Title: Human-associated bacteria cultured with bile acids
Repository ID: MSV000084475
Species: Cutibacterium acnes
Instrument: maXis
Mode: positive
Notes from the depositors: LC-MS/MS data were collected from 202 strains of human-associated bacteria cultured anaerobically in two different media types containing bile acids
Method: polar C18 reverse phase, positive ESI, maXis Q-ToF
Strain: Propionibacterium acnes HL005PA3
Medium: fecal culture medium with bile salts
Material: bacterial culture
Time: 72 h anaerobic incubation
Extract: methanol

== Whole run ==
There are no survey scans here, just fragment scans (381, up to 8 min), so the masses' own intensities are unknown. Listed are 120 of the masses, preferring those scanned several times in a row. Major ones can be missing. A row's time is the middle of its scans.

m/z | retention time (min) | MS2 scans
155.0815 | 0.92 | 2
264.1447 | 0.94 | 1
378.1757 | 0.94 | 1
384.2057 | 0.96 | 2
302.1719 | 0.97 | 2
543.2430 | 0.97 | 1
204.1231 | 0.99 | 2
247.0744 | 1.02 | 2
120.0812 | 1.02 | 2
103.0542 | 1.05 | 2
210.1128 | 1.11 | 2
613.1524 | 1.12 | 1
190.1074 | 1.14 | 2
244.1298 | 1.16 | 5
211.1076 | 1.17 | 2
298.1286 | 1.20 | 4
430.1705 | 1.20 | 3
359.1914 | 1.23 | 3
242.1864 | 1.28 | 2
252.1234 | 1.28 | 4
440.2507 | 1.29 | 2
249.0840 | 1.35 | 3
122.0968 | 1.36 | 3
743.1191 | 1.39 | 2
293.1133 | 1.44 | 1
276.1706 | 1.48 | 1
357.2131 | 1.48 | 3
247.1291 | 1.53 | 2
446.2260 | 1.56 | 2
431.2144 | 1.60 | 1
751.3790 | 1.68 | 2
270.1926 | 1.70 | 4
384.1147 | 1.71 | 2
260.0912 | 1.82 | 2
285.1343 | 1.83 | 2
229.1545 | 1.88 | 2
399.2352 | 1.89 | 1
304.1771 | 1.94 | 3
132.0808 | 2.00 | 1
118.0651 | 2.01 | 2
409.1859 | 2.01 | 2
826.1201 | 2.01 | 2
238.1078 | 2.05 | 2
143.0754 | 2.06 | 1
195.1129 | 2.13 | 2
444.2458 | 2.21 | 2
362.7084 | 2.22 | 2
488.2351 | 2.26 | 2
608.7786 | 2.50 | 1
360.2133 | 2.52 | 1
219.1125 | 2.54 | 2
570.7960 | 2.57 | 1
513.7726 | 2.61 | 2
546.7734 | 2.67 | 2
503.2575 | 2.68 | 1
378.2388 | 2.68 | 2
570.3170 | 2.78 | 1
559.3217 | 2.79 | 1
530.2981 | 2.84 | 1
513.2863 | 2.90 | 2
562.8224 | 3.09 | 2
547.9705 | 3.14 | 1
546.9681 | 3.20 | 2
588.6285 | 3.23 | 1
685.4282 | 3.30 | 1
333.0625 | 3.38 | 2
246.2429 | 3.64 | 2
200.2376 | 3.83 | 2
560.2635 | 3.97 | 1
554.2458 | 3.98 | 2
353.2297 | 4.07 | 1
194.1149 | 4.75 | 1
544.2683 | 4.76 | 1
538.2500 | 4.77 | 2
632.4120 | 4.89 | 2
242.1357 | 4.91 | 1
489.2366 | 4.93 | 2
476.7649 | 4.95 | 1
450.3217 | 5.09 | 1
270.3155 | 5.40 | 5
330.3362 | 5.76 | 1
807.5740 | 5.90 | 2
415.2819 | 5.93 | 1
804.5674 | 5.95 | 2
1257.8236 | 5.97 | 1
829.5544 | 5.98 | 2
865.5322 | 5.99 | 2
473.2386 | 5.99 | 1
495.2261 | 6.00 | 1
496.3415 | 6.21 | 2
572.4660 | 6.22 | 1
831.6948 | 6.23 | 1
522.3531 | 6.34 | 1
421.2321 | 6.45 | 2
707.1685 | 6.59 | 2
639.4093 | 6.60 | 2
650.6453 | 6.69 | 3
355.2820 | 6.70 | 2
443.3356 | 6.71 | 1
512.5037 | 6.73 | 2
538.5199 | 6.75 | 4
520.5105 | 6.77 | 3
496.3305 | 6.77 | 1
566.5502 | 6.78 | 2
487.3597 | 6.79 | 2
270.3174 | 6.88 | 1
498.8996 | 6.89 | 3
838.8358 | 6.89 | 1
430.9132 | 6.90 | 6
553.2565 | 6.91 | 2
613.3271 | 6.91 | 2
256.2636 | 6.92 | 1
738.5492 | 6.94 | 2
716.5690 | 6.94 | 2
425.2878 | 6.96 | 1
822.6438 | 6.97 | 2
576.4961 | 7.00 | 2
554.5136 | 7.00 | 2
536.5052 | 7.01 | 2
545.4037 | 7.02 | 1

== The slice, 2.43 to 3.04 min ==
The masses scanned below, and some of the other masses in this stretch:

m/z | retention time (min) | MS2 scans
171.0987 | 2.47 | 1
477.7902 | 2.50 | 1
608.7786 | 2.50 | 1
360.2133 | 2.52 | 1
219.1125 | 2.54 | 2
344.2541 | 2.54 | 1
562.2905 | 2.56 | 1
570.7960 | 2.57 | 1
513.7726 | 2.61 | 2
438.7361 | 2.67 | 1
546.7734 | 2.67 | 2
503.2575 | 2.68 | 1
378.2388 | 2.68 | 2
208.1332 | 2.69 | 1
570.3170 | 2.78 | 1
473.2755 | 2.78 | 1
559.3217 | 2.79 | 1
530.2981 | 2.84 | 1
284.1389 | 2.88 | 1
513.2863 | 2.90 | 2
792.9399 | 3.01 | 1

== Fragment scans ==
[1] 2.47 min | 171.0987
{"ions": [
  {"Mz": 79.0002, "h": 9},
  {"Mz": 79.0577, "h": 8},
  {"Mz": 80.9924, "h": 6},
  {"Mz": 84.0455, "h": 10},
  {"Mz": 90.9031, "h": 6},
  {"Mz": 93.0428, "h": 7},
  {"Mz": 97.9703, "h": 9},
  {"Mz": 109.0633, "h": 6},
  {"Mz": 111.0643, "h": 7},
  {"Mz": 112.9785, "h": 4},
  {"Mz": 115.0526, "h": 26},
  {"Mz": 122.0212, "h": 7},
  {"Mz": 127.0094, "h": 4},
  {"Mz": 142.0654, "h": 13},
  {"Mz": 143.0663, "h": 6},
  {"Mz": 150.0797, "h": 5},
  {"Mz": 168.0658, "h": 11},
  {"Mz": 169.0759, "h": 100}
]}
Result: No confident match or formula.

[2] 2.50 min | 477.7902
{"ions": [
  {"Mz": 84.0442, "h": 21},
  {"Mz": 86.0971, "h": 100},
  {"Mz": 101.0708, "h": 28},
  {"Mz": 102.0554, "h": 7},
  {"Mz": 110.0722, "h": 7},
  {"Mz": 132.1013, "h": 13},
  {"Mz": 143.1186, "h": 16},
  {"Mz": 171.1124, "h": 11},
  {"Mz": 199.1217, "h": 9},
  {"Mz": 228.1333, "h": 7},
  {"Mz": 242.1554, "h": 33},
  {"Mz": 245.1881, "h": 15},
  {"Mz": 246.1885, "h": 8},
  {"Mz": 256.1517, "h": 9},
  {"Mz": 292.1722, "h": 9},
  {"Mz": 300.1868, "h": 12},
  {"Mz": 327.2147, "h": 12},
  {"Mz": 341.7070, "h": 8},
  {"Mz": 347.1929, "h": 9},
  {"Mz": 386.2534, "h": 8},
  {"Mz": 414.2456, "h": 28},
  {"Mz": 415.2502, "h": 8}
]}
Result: By mass alone: 102.0554 C4H8NO2+, 101.0708 C4H9N2O+, 84.0442 C4H6NO+. Often a marker: 84.0442 (glutamate or glutamine fragment); isomers are possible.

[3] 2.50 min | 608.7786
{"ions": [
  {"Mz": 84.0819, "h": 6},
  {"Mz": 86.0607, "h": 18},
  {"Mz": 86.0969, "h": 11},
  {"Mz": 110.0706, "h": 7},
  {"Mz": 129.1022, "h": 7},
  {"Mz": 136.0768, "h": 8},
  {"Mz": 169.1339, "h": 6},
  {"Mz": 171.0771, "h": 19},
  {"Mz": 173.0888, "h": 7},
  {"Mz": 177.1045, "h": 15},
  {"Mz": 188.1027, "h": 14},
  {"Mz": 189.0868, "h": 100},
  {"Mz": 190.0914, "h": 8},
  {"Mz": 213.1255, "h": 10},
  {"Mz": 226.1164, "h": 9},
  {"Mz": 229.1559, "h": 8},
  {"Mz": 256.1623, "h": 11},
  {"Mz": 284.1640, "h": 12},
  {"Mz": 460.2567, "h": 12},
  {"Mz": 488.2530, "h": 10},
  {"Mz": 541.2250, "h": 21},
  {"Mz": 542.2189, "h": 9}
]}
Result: By mass alone: 171.0771 C7H11N2O3+, 169.1339 C9H17N2O+, 129.1022 C6H13N2O+, 86.0969 C5H12N+.

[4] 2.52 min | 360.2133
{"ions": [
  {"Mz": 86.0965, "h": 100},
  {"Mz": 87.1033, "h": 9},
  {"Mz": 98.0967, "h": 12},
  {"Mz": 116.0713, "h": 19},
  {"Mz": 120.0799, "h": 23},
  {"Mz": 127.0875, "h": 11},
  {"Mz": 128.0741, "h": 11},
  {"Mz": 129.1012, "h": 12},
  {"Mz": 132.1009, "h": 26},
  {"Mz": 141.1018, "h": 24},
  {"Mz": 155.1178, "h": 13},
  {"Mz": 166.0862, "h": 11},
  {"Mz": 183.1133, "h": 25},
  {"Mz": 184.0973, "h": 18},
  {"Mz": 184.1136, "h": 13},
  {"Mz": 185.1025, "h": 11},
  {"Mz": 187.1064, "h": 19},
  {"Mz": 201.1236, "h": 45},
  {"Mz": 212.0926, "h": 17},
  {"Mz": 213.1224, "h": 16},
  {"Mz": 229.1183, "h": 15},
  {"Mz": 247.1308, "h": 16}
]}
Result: Likely formula C16H29N3O6 ([M+H]+, ion C16H30N3O6+). Estimated probability 0.98.
Candidates for C16H29N3O6 [M+H]+, with the chance of each: Leu-Asp-Leu, CC(C)CC(N)C(=O)NC(CC(=O)O)C(=O)NC(CC(C)C)C(=O)O, p=10%; Leu-Asp-Ile, CCC(C)C(NC(=O)C(CC(=O)O)NC(=O)C(N)CC(C)C)C(=O)O, p=8%; Ile-Asp-Ile, CCC(C)C(N)C(=O)NC(CC(=O)O)C(=O)NC(C(=O)O)C(C)CC, p=5%; Ile-Asp-Leu, CCC(C)C(N)C(=O)NC(CC(=O)O)C(=O)NC(CC(C)C)C(=O)O, p=3%; Asp-Ile-Ile, CCC(C)C(NC(=O)C(NC(=O)C(N)CC(=O)O)C(C)CC)C(=O)O, p=3%; something else, p=71%

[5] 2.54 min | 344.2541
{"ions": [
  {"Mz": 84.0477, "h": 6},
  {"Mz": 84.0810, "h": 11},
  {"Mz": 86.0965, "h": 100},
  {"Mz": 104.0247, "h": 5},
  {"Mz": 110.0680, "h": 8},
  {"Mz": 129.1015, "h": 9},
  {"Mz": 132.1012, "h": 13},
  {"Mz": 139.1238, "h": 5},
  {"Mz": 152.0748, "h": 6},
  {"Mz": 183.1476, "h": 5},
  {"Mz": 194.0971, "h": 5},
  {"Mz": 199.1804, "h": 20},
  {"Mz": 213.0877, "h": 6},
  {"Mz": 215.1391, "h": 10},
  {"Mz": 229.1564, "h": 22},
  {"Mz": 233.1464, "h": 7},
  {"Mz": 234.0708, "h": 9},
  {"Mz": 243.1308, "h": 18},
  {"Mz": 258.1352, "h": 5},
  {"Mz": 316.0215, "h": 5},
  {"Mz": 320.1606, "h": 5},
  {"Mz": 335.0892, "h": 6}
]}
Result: Ion formula probably C17H34N3O4+. Estimated probability 0.83.
Candidates for C17H33N3O4 [M+H]+, with the chance of each: Leu-Leu-Val, CC(C)CC(N)C(=O)NC(CC(C)C)C(=O)NC(C(=O)O)C(C)C, p=10%; Ile-Ile-Val, CCC(C)C(N)C(=O)NC(C(=O)NC(C(=O)O)C(C)C)C(C)CC, p=7%; Leu-Ile-Val, CCC(C)C(NC(=O)C(N)CC(C)C)C(=O)NC(C(=O)O)C(C)C, p=6%; Ile-Leu-Val, CCC(C)C(N)C(=O)NC(CC(C)C)C(=O)NC(C(=O)O)C(C)C, p=6%; something else, p=71%

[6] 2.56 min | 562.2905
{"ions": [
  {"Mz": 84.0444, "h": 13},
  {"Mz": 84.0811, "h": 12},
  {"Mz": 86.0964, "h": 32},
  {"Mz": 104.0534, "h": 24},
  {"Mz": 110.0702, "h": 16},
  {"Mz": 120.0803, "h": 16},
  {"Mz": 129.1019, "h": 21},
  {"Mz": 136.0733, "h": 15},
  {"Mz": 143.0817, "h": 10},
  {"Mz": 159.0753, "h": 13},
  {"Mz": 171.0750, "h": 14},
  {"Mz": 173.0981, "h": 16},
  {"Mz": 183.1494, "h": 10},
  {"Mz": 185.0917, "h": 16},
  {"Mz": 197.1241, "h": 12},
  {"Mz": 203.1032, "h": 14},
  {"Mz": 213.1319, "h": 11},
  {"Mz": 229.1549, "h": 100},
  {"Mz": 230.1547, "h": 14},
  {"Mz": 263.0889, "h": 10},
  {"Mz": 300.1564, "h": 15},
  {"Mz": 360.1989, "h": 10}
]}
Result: Likely formula C24H43N5O8S ([M+H]+, ion C24H44N5O8S+). This scan alone may not settle the call. Estimated probability 0.92.

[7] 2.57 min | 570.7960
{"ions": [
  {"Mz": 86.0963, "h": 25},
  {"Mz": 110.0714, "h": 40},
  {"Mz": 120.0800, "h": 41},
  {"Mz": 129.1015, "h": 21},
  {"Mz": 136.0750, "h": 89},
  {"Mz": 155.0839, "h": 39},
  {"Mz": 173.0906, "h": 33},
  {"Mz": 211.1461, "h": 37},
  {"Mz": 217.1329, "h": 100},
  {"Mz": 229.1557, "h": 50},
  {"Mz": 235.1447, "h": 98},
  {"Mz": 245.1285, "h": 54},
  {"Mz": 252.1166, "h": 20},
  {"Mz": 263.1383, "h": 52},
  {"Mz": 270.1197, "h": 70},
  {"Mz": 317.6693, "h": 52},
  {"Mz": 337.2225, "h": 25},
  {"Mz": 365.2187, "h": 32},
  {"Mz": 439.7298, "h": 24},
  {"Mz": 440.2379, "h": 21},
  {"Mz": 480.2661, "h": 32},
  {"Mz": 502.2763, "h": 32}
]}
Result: By mass alone: 110.0714 C5H8N3+, 86.0963 C5H12N+. Often a marker: 110.0714 (histidine immonium), 86.0963 (leucine or isoleucine immonium); isomers are possible.

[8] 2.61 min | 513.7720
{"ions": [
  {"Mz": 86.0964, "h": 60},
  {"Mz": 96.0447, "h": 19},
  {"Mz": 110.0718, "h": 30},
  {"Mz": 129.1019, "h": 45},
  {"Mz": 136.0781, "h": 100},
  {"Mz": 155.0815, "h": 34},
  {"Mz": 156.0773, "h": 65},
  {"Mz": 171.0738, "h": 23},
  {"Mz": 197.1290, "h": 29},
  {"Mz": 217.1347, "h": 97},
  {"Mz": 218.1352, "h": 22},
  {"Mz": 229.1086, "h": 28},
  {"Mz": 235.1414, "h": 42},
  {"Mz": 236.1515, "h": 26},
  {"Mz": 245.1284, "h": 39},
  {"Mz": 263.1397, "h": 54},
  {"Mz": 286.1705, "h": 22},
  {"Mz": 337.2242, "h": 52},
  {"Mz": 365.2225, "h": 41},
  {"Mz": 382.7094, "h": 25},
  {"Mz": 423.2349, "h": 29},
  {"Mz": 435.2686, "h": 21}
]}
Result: By mass alone: 156.0773 C6H10N3O2+, 155.0815 C7H11N2O2+, 129.1019 C6H13N2O+, 110.0718 C5H8N3+, 86.0964 C5H12N+. Often a marker: 110.0718 (histidine immonium), 86.0964 (leucine or isoleucine immonium); isomers are possible.

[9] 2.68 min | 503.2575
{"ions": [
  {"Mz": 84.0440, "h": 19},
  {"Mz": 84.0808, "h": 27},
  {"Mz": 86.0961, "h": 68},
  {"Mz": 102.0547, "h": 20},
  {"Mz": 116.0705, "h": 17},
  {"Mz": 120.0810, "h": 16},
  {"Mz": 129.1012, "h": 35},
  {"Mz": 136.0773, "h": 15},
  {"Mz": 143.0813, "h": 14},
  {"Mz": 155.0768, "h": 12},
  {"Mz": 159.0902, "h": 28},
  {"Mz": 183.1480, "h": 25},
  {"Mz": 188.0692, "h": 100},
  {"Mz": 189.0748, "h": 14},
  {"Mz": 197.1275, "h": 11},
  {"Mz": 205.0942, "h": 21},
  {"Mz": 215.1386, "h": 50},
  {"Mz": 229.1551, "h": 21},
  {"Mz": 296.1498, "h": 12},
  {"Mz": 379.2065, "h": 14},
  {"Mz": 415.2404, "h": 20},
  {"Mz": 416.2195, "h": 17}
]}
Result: By mass alone: 116.0705 C5H10NO2+, 102.0547 C4H8NO2+, 86.0961 C5H12N+, 84.0808 C5H10N+, 84.0440 C4H6NO+. Often a marker: 86.0961 (leucine or isoleucine immonium), 84.0808 (lysine or pipecolate immonium), 84.0440 (glutamate or glutamine fragment); isomers are possible.

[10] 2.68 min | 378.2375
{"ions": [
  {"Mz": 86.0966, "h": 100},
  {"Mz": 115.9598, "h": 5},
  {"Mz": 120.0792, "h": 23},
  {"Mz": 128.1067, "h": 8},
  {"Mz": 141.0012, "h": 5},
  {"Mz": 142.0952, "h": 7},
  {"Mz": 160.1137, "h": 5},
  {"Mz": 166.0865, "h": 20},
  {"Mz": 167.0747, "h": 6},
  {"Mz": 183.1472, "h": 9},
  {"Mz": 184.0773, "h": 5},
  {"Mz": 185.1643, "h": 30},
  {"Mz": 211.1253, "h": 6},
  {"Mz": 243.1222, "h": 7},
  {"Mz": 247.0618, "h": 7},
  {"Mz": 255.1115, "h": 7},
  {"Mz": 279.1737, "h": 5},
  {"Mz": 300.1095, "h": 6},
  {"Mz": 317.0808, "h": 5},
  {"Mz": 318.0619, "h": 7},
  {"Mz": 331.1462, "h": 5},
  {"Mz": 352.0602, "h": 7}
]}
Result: Composition C20H32N3O4+; not identified further. This scan alone may not settle the call. Estimated probability 0.94.
Candidates for C20H31N3O4 [M+H]+, with the chance of each: Leu-Phe-Val, CC(C)CC(N)C(=O)NC(Cc1ccccc1)C(=O)NC(C(=O)O)C(C)C, p=17%; Leu-Val-Phe, CC(C)CC(N)C(=O)NC(C(=O)NC(Cc1ccccc1)C(=O)O)C(C)C, p=7%; Ile-Phe-Val, CCC(C)C(N)C(=O)NC(Cc1ccccc1)C(=O)NC(C(=O)O)C(C)C, p=5%; Ile-Val-Phe, CCC(C)C(N)C(=O)NC(C(=O)NC(Cc1ccccc1)C(=O)O)C(C)C, p=3%; Phe-Leu-Val, CC(C)CC(NC(=O)C(N)Cc1ccccc1)C(=O)NC(C(=O)O)C(C)C, p=3%; something else, p=65%

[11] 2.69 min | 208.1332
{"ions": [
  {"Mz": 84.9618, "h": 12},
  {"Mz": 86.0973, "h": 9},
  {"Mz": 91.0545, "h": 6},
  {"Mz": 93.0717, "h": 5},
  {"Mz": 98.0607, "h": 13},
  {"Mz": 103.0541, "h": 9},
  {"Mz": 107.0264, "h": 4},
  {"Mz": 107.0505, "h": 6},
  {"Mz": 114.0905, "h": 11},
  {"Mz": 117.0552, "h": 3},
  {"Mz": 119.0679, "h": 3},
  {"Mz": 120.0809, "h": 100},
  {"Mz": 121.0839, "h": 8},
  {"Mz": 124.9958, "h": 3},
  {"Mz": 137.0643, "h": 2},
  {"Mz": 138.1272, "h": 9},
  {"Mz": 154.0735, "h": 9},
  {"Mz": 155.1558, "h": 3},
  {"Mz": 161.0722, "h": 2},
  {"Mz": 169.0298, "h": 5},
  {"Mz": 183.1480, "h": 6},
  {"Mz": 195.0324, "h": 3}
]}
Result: Composition C12H18NO2+; not identified further. This scan alone may not settle the call. Estimated probability 0.98.

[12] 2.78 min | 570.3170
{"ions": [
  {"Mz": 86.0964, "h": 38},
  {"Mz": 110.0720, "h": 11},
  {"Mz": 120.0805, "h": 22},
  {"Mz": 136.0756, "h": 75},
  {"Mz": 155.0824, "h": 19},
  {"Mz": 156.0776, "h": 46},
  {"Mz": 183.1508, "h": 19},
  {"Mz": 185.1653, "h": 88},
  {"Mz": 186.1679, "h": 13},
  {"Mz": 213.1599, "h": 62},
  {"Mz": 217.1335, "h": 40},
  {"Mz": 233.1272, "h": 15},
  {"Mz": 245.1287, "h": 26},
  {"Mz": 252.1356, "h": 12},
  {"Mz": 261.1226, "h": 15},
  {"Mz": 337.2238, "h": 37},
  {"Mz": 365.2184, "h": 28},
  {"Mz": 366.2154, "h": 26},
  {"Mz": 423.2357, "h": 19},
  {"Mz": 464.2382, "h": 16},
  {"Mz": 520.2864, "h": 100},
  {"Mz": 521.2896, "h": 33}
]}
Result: By mass alone: 136.0756 C8H10NO+, 120.0805 C8H10N+, 86.0964 C5H12N+. Often a marker: 136.0756 (tyrosine immonium), 120.0805 (phenylalanine immonium), 86.0964 (leucine or isoleucine immonium); isomers are possible.

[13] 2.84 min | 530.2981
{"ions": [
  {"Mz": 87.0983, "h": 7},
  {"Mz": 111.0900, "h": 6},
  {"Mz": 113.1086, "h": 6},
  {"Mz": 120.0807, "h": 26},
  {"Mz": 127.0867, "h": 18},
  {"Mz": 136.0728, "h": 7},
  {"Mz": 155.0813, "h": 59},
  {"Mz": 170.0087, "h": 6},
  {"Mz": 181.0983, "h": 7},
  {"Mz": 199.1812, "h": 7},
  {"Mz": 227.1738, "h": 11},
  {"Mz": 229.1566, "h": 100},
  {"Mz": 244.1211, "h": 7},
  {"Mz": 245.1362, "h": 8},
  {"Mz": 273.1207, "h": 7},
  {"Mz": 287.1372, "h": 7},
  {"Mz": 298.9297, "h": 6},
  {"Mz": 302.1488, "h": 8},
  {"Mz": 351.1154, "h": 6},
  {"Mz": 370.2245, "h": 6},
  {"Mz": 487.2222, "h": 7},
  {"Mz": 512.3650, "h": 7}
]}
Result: Ion formula probably C27H40N5O6+. This scan alone may not settle the call. Estimated probability 0.84.
Candidates for C27H39N5O6 [M+H]+, with the chance of each: CCC(C)C(NC(=O)C1CCCN1C(=O)C(Cc1ccccc1)NC(=O)C1CCCN1C(=O)CN)C(=O)O, p=6%; CC(C)CC(NC(=O)C1CCCN1C(=O)C(Cc1ccccc1)NC(=O)C1CCCN1C(=O)CN)C(=O)O, p=5%; something else, p=89%

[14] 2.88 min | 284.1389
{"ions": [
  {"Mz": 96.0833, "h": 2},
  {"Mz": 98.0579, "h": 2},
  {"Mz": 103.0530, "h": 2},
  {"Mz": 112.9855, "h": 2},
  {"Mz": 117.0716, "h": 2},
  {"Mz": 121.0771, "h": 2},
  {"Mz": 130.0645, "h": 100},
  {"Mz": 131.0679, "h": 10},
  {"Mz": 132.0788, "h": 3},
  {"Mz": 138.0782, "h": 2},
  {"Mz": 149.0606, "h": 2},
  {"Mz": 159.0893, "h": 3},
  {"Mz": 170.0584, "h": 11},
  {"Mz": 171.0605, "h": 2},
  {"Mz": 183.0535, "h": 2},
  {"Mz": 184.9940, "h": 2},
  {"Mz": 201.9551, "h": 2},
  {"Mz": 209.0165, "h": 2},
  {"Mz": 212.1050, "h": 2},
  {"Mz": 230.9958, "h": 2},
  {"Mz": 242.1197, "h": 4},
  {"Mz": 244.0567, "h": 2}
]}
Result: [M+H]+ of C16H17N3O2: cyclo(L-Trp-L-Pro), O=C1NC(Cc2c[nH]c3ccccc23)C(=O)N2CCCC12, or an isomer much like it. Estimated probability 0.91. Likely class: Carboxylic acids and derivatives. This scan alone may not settle the call.

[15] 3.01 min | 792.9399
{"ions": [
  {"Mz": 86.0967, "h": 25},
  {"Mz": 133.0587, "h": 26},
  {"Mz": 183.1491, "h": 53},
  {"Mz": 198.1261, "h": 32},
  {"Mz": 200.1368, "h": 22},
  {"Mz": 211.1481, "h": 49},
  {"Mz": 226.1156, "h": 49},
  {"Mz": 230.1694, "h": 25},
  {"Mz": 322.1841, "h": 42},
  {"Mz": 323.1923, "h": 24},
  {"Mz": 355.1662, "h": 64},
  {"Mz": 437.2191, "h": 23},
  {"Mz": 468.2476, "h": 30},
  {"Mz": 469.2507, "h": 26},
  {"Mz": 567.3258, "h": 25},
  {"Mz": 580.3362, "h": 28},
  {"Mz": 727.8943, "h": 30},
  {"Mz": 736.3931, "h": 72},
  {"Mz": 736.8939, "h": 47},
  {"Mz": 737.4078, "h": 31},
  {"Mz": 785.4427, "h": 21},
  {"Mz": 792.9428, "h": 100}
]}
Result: By mass alone: 86.0967 C5H12N+. Often a marker: 86.0967 (leucine or isoleucine immonium); isomers are possible.

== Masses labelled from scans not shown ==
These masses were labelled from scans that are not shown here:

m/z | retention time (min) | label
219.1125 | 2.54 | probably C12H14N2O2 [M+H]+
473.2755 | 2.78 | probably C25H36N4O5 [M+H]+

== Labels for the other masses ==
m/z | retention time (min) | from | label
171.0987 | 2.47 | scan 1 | unknown
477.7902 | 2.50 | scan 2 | unknown
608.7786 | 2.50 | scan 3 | unknown
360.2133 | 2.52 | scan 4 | probably C16H29N3O6 [M+H]+
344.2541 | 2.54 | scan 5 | tentatively C17H34N3O4+
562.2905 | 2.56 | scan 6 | probably C24H43N5O8S [M+H]+
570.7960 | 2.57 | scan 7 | unknown
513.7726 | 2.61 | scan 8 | unknown
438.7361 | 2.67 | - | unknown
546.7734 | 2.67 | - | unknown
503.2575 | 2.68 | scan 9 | unknown
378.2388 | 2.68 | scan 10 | probably C20H32N3O4+
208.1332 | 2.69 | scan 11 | probably C12H18NO2+
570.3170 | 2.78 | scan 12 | unknown
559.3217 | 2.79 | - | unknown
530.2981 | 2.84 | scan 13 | tentatively C27H40N5O6+
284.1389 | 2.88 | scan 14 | likely cyclo(L-Trp-L-Pro) or an isomer, C16H17N3O2 [M+H]+
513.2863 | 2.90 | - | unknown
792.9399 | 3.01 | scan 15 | unknown